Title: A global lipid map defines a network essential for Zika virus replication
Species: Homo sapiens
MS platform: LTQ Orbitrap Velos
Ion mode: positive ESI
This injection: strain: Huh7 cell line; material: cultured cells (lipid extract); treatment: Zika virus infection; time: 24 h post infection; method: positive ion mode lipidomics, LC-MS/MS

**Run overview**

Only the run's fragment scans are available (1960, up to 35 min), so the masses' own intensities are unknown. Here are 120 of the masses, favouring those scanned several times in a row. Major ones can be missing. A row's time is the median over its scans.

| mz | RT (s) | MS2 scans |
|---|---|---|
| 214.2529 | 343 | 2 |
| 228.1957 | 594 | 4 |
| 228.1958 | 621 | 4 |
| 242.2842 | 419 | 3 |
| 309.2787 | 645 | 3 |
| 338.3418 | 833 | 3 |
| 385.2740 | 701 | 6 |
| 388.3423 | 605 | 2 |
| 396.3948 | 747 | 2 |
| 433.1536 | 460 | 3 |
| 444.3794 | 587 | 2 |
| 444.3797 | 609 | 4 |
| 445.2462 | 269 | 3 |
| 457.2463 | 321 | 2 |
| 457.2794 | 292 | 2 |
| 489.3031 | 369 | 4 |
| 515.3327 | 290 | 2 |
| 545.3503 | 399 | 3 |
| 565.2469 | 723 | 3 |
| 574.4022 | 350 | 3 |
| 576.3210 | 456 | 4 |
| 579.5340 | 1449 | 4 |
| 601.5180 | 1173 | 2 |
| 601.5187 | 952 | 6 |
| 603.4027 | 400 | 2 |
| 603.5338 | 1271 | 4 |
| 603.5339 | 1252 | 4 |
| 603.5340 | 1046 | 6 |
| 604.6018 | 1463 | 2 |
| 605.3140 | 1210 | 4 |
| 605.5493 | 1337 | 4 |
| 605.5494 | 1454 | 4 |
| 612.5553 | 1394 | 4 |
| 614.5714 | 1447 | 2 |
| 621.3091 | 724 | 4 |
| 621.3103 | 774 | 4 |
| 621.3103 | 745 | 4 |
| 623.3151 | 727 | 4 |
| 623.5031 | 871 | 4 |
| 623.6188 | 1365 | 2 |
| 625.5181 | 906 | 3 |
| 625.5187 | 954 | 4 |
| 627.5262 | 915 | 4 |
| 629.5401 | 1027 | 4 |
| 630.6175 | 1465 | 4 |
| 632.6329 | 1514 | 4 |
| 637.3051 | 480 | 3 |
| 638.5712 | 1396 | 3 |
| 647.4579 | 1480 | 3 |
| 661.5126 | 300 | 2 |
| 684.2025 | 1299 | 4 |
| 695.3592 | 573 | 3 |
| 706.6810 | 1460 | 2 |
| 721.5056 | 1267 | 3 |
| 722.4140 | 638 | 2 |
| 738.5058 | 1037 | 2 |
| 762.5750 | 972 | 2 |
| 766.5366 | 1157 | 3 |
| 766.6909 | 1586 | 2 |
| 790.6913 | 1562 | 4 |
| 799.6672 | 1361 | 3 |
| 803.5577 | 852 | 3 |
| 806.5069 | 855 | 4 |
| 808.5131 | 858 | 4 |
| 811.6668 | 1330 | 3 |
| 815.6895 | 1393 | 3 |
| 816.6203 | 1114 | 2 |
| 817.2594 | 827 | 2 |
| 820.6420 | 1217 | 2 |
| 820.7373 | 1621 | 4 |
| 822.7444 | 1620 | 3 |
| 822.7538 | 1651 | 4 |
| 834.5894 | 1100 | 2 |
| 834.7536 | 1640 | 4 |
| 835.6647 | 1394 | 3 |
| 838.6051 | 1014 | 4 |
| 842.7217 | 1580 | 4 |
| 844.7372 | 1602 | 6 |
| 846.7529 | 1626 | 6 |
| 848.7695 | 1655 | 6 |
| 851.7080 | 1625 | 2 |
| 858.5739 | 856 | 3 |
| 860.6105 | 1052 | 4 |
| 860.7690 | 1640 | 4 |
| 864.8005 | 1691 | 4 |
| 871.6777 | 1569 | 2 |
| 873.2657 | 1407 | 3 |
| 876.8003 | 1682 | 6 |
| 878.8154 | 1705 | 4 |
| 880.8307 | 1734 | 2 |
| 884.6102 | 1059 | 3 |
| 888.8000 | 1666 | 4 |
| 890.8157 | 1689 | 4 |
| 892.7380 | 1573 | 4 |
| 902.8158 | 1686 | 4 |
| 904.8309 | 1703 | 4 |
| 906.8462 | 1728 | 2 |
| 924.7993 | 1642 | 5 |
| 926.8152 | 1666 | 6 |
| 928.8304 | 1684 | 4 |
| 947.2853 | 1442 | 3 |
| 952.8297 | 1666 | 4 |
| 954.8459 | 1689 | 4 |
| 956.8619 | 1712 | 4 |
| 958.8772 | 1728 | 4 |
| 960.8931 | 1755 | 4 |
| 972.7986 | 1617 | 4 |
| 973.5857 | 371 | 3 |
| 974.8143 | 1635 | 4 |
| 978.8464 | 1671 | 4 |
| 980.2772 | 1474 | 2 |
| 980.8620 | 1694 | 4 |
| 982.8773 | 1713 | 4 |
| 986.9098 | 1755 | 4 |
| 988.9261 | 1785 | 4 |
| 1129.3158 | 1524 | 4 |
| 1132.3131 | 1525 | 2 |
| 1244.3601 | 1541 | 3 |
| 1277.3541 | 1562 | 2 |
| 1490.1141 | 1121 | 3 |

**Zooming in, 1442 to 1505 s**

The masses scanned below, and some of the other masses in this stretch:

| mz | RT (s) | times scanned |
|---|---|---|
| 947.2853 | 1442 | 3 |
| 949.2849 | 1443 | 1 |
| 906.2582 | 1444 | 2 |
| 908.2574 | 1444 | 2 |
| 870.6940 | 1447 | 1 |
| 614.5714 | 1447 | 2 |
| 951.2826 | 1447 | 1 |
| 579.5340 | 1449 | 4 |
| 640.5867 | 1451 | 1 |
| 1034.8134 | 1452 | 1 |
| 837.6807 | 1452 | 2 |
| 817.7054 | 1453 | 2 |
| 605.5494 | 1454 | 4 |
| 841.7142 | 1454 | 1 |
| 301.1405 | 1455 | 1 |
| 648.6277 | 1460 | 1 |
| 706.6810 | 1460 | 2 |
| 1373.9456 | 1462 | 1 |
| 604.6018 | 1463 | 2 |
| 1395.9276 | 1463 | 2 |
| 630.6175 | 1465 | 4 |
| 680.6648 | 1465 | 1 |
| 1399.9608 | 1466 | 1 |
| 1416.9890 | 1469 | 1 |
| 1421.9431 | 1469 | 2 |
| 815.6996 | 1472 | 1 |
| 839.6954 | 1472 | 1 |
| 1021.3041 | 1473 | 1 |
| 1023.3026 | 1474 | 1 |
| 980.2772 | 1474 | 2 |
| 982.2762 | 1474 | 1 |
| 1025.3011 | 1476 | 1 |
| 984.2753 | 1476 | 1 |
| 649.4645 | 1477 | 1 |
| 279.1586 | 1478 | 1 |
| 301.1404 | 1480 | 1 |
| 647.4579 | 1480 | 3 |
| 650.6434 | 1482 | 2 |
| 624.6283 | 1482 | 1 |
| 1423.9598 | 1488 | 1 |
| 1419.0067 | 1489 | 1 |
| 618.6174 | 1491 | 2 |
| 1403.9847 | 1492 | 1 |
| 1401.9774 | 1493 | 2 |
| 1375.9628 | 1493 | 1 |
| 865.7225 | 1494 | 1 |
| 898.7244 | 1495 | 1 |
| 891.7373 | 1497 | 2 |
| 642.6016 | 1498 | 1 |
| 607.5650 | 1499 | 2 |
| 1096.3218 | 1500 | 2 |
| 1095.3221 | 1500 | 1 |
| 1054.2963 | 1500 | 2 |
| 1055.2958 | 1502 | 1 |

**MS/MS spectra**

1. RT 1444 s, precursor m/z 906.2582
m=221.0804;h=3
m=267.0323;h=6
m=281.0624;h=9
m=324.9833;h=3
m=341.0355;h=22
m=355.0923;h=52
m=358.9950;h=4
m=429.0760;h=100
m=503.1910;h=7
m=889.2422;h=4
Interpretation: Reads as siloxane background ion. This scan alone may not settle the call. Confidence 0.93.

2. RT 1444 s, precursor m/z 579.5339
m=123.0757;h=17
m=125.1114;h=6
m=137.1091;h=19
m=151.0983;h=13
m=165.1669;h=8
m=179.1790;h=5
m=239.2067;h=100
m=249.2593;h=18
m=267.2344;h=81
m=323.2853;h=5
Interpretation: Ion formula C37H71O4+; adduct and structure open. This scan alone may not settle the call.

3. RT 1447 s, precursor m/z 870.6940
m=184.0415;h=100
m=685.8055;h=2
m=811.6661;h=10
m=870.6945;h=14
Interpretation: Ion formula probably C50H97NO8P+. Some main peaks are unassigned, so the spectrum may be mixed.

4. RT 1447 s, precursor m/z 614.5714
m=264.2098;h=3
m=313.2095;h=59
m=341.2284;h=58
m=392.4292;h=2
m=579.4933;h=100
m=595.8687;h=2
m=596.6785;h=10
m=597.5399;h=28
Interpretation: Ion formula probably C37H76NO5+. Some main peaks are unassigned, so the spectrum may be mixed.

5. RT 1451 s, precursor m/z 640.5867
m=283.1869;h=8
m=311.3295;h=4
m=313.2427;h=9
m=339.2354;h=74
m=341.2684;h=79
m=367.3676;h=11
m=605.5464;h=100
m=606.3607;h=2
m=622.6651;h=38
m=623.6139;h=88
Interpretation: Ion formula probably C39H78NO5+.

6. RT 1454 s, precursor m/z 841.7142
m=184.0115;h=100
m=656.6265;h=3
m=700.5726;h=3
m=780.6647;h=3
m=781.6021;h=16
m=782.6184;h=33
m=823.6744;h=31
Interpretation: Ion formula probably C49H98N2O6P+. This scan alone may not settle the call.

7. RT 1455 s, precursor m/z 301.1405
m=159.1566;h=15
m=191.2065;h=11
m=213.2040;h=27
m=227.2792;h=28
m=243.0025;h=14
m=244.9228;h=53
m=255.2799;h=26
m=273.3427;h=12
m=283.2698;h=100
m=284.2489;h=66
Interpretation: Ion formula C16H22NaO4+; adduct and structure open. This ion alone may not settle the call.

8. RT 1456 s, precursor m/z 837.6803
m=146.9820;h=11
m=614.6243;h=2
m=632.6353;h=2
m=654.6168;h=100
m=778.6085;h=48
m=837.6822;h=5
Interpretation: Probably SM 42:1;O2, C47H95N2O6P, as [M+Na]+. Confidence 0.83.
Assigned peaks:
- 146.9820 C2H5NaO4P+
- 778.6085 C44H86NNaO6P+ loss of C3H9N
- 837.6822 C47H95N2NaO6P+ (precursor)

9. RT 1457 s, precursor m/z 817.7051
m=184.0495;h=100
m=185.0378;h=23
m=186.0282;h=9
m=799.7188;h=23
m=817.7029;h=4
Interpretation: Tentatively the lipid SM 42:1;O2 (C47H95N2O6P, [M+H]+). What was isolated is the M+2 isotope of that ion. Confidence 0.66.

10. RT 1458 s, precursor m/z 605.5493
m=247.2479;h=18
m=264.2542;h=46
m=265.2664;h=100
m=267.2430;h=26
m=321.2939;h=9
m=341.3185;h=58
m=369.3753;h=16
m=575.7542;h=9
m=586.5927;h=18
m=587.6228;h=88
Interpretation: Ion formula probably C39H73O4+. Some main peaks are unassigned, so the spectrum may be mixed.

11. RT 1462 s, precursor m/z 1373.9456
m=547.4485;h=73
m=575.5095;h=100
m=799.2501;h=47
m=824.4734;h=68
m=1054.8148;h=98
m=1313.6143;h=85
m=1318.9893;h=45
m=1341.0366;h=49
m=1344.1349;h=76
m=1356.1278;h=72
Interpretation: Ion formula probably C75H139O17P2+. This ion alone may not settle the call. Some main peaks are unassigned, so the spectrum may be mixed.

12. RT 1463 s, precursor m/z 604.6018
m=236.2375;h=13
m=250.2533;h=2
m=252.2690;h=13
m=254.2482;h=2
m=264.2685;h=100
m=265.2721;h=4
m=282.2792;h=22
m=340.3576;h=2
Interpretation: Lipid: Cer 18:1;O2/22:0 (C40H79NO3, [M+H-H2O]+).
Assigned peaks:
- 236.2375 C16H30N+
- 252.2690 C17H34N+
- 264.2685 C18H34N+
- 282.2792 C18H36NO+

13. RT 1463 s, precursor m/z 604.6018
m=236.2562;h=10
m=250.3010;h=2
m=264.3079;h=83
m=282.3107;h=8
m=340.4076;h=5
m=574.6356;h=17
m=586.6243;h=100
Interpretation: Ion formula C40H78NO2+; adduct and structure open. This scan alone may not settle the call. Some main peaks are unassigned, so the spectrum may be mixed.

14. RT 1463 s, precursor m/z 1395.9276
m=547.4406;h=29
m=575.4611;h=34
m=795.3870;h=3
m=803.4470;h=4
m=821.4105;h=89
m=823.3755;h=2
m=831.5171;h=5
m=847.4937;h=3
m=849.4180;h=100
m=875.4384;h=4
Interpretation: Ion formula probably C75H138NaO17P2+. This scan alone may not settle the call. Some main peaks are unassigned, so the spectrum may be mixed.

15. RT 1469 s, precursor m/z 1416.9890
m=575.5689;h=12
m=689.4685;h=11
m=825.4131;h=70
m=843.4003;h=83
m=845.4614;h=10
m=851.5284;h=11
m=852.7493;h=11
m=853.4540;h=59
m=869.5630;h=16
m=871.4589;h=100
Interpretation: Ion formula probably C77H144NO17P2+. This scan alone may not settle the call. Some main peaks are unassigned, so the spectrum may be mixed.

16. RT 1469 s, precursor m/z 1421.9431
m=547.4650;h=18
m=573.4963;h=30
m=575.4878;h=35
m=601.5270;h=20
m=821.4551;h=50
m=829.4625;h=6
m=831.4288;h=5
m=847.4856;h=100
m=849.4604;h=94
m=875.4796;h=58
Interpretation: Ion formula probably C77H140NaO17P2+. This ion alone may not settle the call. Some main peaks are unassigned, so the spectrum may be mixed.

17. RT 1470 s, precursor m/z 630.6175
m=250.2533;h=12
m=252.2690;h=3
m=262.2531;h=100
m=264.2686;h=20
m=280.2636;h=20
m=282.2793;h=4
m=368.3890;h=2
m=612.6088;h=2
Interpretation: Ion formula C42H80NO2+; adduct and structure open. Confidence 1.00. Likely class: Fatty Acyls.
Assigned peaks:
- 250.2533 C17H32N+
- 262.2531 C18H32N+
- 264.2686 C18H34N+
- 280.2636 C18H34NO+
- 282.2793 C18H36NO+

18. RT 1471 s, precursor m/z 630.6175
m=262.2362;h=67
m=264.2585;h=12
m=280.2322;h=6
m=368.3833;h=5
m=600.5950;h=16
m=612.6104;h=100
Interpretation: Tentatively the lipid Cer 42:2;O2 (C42H81NO3, [M+H-H2O]+). This scan alone may not settle the call. Confidence 0.60.
Assigned peaks:
- 612.6104 C42H78NO+ loss of H2O

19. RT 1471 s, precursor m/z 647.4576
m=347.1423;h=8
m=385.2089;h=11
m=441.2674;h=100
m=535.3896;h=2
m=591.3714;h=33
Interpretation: Ion formula C42H64O3P+; adduct and structure open. This scan alone may not settle the call.

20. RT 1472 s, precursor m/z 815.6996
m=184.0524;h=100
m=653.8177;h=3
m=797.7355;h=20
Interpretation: Tentatively the lipid SM 42:1;O2 (C47H95N2O6P, [M+H]+). Confidence 0.61.

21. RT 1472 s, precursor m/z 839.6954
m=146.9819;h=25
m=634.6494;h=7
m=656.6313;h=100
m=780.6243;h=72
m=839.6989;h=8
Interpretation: Likely formula C47H97N2O6P ([M+Na]+, ion C47H97N2NaO6P+). Confidence 0.76. Likely class: Sphingolipids.
Assigned peaks:
- 146.9819 C2H5NaO4P+
- 634.6494 C42H84NO2+
- 780.6243 C44H88NNaO6P+ loss of C3H9N
- 839.6989 C47H97N2NaO6P+ (precursor)

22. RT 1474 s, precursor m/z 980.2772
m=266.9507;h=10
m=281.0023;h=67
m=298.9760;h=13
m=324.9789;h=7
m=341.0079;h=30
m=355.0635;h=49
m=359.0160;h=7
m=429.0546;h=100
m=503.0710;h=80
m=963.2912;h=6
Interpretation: Reads as siloxane background ion. This scan alone may not settle the call. Confidence 0.93.

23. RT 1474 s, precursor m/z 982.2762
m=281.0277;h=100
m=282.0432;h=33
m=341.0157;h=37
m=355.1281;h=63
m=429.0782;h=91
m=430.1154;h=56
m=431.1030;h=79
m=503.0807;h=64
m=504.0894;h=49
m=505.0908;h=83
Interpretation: Reads as siloxane background ion. This scan alone may not settle the call. Confidence 0.93.

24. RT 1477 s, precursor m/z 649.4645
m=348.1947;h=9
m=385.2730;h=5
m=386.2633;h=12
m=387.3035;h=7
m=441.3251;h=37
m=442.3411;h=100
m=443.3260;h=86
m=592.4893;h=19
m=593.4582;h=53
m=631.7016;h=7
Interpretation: Ion formula probably C42H64O3P+. What was isolated is the M+2 isotope of that ion.

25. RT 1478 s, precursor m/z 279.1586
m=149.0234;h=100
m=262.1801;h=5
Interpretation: Likely formula C16H22O4 ([M+H]+, ion C16H23O4+). Confidence 0.98. Likely class: Benzene and substituted derivatives.
Assigned peaks:
- 149.0234 C8H5O3+ loss of C8H18O

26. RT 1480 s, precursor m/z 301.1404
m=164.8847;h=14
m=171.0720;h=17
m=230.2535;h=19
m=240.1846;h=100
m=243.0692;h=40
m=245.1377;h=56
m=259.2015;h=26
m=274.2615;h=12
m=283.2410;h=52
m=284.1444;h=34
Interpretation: Ion formula C16H22NaO4+; adduct and structure open. This ion alone may not settle the call.

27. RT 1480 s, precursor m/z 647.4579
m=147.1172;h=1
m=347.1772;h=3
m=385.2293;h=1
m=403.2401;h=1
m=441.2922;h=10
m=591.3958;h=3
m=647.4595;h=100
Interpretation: Likely formula C42H63O3P ([M+H]+, ion C42H64O3P+). Confidence 0.96. Likely class: Benzene and substituted derivatives.
Ranked candidates for C42H63O3P [M+H]+:
- Irgafos 168, CC(C)(C)c1ccc(OP(Oc2ccc(C(C)(C)C)cc2C(C)(C)C)Oc2ccc(C(C)(C)C)cc2C(C)(C)C)c(C(C)(C)C)c1, p=42%
- tris(3,5-ditert-butylphenyl) phosphite, CC(C)(C)c1cc(OP(Oc2cc(C(C)(C)C)cc(C(C)(C)C)c2)Oc2cc(C(C)(C)C)cc(C(C)(C)C)c2)cc(C(C)(C)C)c1, p=3%
- not listed, p=55%
Assigned peaks:
- 147.1172 C11H15+
- 347.1772 C20H28O3P+
- 403.2401 C24H36O3P+
- 591.3958 C38H56O3P+ loss of C4H8
- 647.4595 C42H64O3P+ (precursor)

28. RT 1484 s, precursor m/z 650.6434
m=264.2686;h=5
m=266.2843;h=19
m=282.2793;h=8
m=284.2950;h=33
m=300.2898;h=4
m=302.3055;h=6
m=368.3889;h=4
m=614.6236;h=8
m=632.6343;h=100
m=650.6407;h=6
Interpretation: Tentatively the lipid Cer 42:1;O2 (C42H83NO3, [M+H]+). Confidence 0.67.
Assigned peaks:
- 264.2686 C18H34N+
- 266.2843 C18H36N+
- 282.2793 C18H36NO+
- 284.2950 C18H38NO+
- 302.3055 C18H40NO2+
- 614.6236 C42H80NO+ loss of 2 H2O
- 632.6343 C42H82NO2+ loss of H2O
- 650.6407 C42H84NO3+ (precursor)

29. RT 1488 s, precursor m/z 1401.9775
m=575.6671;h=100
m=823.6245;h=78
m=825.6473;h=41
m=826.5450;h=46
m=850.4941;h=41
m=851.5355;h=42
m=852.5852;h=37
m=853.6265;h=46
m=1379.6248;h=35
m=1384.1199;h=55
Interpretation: Ion formula probably C77H143O17P2+. This ion alone may not settle the call. Some main peaks are unassigned, so the spectrum may be mixed.

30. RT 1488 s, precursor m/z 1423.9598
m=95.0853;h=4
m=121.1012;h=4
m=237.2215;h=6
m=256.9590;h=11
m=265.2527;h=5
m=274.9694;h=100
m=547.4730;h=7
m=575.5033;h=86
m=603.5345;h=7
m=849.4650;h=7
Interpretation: Tentatively the lipid CL 68:4 (C77H142O17P2, [M+Na]+). Confidence 0.53.
Assigned peaks:
- 237.2215 C16H29O+
- 256.9590 C3H8NaO8P2+
- 265.2527 C18H33O+
- 274.9694 C3H10NaO9P2+

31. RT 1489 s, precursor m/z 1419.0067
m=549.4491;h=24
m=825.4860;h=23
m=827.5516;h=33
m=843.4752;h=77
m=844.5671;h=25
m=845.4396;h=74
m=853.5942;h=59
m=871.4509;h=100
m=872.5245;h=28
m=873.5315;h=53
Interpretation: Elutes with scan 30, and together they fit one molecule, C77H142O17P2, as [M+Na]+ there and [M+NH4]+ here. So this ion is probably C77H146NO17P2+.

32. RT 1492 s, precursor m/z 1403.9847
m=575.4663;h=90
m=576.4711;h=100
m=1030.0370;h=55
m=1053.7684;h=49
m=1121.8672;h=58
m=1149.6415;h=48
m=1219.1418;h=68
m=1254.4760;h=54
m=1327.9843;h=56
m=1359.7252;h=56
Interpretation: Ion formula probably C77H145O17P2+. This ion alone may not settle the call.

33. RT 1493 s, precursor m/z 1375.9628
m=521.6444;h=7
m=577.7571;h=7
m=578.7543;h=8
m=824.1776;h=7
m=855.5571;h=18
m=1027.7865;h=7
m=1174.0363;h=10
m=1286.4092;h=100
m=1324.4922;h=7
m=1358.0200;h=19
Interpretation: Ion formula probably C75H141O17P2+. This ion alone may not settle the call.

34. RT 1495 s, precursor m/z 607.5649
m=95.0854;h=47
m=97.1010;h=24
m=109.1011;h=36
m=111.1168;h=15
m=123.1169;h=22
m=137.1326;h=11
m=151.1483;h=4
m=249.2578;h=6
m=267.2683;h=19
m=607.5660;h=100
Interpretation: Ion formula C39H75O4+; adduct and structure open. Confidence 1.00. Likely class: Glycerolipids.
Assigned peaks:
- 95.0854 C7H11+
- 97.1010 C7H13+
- 109.1011 C8H13+
- 111.1168 C8H15+
- 123.1169 C9H15+
- 137.1326 C10H17+
- 151.1483 C11H19+
- 249.2578 C18H33+
- 267.2683 C18H35O+
- 607.5660 C39H75O4+ (precursor)

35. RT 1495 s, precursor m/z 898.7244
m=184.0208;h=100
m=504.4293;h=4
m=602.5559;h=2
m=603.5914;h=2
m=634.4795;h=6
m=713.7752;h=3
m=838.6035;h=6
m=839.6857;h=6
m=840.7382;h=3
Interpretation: Ion formula C52H101NO8P+; adduct and structure open. This scan alone may not settle the call.

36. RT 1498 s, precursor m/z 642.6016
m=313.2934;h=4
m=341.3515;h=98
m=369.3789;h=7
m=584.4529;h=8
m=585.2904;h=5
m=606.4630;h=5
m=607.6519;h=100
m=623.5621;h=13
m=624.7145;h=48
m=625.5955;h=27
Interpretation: Ion formula probably C39H80NO5+. This scan alone may not settle the call. Some main peaks are unassigned, so the spectrum may be mixed.

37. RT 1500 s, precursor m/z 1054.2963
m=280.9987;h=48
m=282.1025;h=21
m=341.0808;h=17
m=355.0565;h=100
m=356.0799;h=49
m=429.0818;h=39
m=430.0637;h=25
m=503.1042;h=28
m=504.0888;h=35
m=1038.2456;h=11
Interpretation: Reads as siloxane background ion. This scan alone may not settle the call. Confidence 0.93.

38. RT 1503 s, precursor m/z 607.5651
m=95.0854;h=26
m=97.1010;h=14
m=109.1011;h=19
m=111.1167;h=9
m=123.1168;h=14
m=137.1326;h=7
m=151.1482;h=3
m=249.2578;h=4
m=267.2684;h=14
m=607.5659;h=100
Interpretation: Ion formula C39H75O4+; adduct and structure open. Confidence 1.00. Likely class: Glycerolipids.
Assigned peaks:
- 95.0854 C7H11+
- 97.1010 C7H13+
- 109.1011 C8H13+
- 111.1167 C8H15+
- 123.1168 C9H15+
- 137.1326 C10H17+
- 151.1482 C11H19+
- 249.2578 C18H33+
- 267.2684 C18H35O+
- 607.5659 C39H75O4+ (precursor)

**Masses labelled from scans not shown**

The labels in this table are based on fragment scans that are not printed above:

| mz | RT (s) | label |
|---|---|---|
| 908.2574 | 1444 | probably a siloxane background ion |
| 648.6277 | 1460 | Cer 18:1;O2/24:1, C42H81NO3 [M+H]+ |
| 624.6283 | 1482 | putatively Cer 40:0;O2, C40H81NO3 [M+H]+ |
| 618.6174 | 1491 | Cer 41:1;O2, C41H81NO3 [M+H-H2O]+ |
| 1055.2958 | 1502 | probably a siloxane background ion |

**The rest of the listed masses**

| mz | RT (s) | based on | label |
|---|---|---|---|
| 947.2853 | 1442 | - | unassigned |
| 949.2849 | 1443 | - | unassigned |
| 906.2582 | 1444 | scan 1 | probably a siloxane background ion |
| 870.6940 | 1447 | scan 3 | tentatively C50H97NO8P+ (the spectrum may be mixed) |
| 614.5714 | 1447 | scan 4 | tentatively C37H76NO5+ (the spectrum may be mixed) |
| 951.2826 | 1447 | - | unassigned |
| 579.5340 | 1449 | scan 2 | probably C37H71O4+ |
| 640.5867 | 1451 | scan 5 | tentatively C39H78NO5+ |
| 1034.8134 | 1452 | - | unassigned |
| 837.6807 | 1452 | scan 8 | likely SM 42:1;O2, C47H95N2O6P [M+Na]+ |
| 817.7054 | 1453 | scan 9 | perhaps an isotope peak of C47H96N2O6P+ |
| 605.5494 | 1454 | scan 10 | tentatively C39H73O4+ (the spectrum may be mixed) |
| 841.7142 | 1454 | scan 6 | tentatively C49H98N2O6P+ |
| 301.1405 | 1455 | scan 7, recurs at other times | probably C16H22NaO4+ (perhaps background, or a peak's tail) |
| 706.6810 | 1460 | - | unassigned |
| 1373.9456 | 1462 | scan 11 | tentatively C75H139O17P2+ (the spectrum may be mixed) |
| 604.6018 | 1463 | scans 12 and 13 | Cer 18:1;O2/22:0, C40H79NO3 [M+H-H2O]+ |
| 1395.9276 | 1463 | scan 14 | tentatively C75H138NaO17P2+ (the spectrum may be mixed) |
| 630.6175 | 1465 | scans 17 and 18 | tentatively Cer 42:2;O2, C42H81NO3 [M+H-H2O]+ |
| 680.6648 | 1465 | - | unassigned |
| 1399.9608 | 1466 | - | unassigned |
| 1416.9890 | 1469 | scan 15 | tentatively C77H144NO17P2+ (the spectrum may be mixed) |
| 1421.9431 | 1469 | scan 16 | tentatively C77H140NaO17P2+ (the spectrum may be mixed) |
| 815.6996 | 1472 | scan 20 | tentatively SM 42:1;O2, C47H95N2O6P [M+H]+ |
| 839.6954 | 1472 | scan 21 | probably C47H97N2O6P [M+Na]+ |
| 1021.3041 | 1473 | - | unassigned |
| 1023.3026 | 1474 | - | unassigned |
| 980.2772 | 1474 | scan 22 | probably a siloxane background ion |
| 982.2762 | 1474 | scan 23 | probably a siloxane background ion |
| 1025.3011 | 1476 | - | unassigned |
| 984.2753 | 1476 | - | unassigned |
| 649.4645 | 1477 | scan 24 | perhaps an isotope peak of C42H64O3P+ |
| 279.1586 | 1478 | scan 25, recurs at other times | probably C16H22O4 [M+H]+ (perhaps background, or a peak's tail) |
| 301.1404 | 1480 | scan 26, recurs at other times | probably C16H22NaO4+ (perhaps background, or a peak's tail) |
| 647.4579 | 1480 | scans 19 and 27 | probably C42H63O3P [M+H]+ |
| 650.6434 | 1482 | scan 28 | tentatively Cer 42:1;O2, C42H83NO3 [M+H]+ |
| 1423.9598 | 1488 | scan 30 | tentatively CL 68:4, C77H142O17P2 [M+Na]+ |
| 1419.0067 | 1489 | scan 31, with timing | probably [M+NH4]+ of the molecule that gives 1423.9598 (tentatively CL 68:4) |
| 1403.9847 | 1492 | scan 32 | tentatively C77H145O17P2+ |
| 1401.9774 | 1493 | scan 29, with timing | probably [M+H]+ of the molecule that gives 1423.9598 (tentatively CL 68:4) |
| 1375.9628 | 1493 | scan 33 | tentatively C75H141O17P2+ |
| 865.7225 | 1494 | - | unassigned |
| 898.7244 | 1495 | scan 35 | probably C52H101NO8P+ |
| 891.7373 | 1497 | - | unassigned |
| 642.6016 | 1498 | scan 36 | tentatively C39H80NO5+ (the spectrum may be mixed) |
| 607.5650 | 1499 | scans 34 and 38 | C39H75O4+ |
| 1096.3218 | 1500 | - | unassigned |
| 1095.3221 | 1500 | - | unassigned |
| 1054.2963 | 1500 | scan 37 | probably a siloxane background ion |

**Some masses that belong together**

- At 1488 s, 3 masses probably come from one molecule, tentatively CL 68:4 (C77H142O17P2): 1423.9598 [M+Na]+, 1401.9774 [M+H]+ and 1419.0067 [M+NH4]+.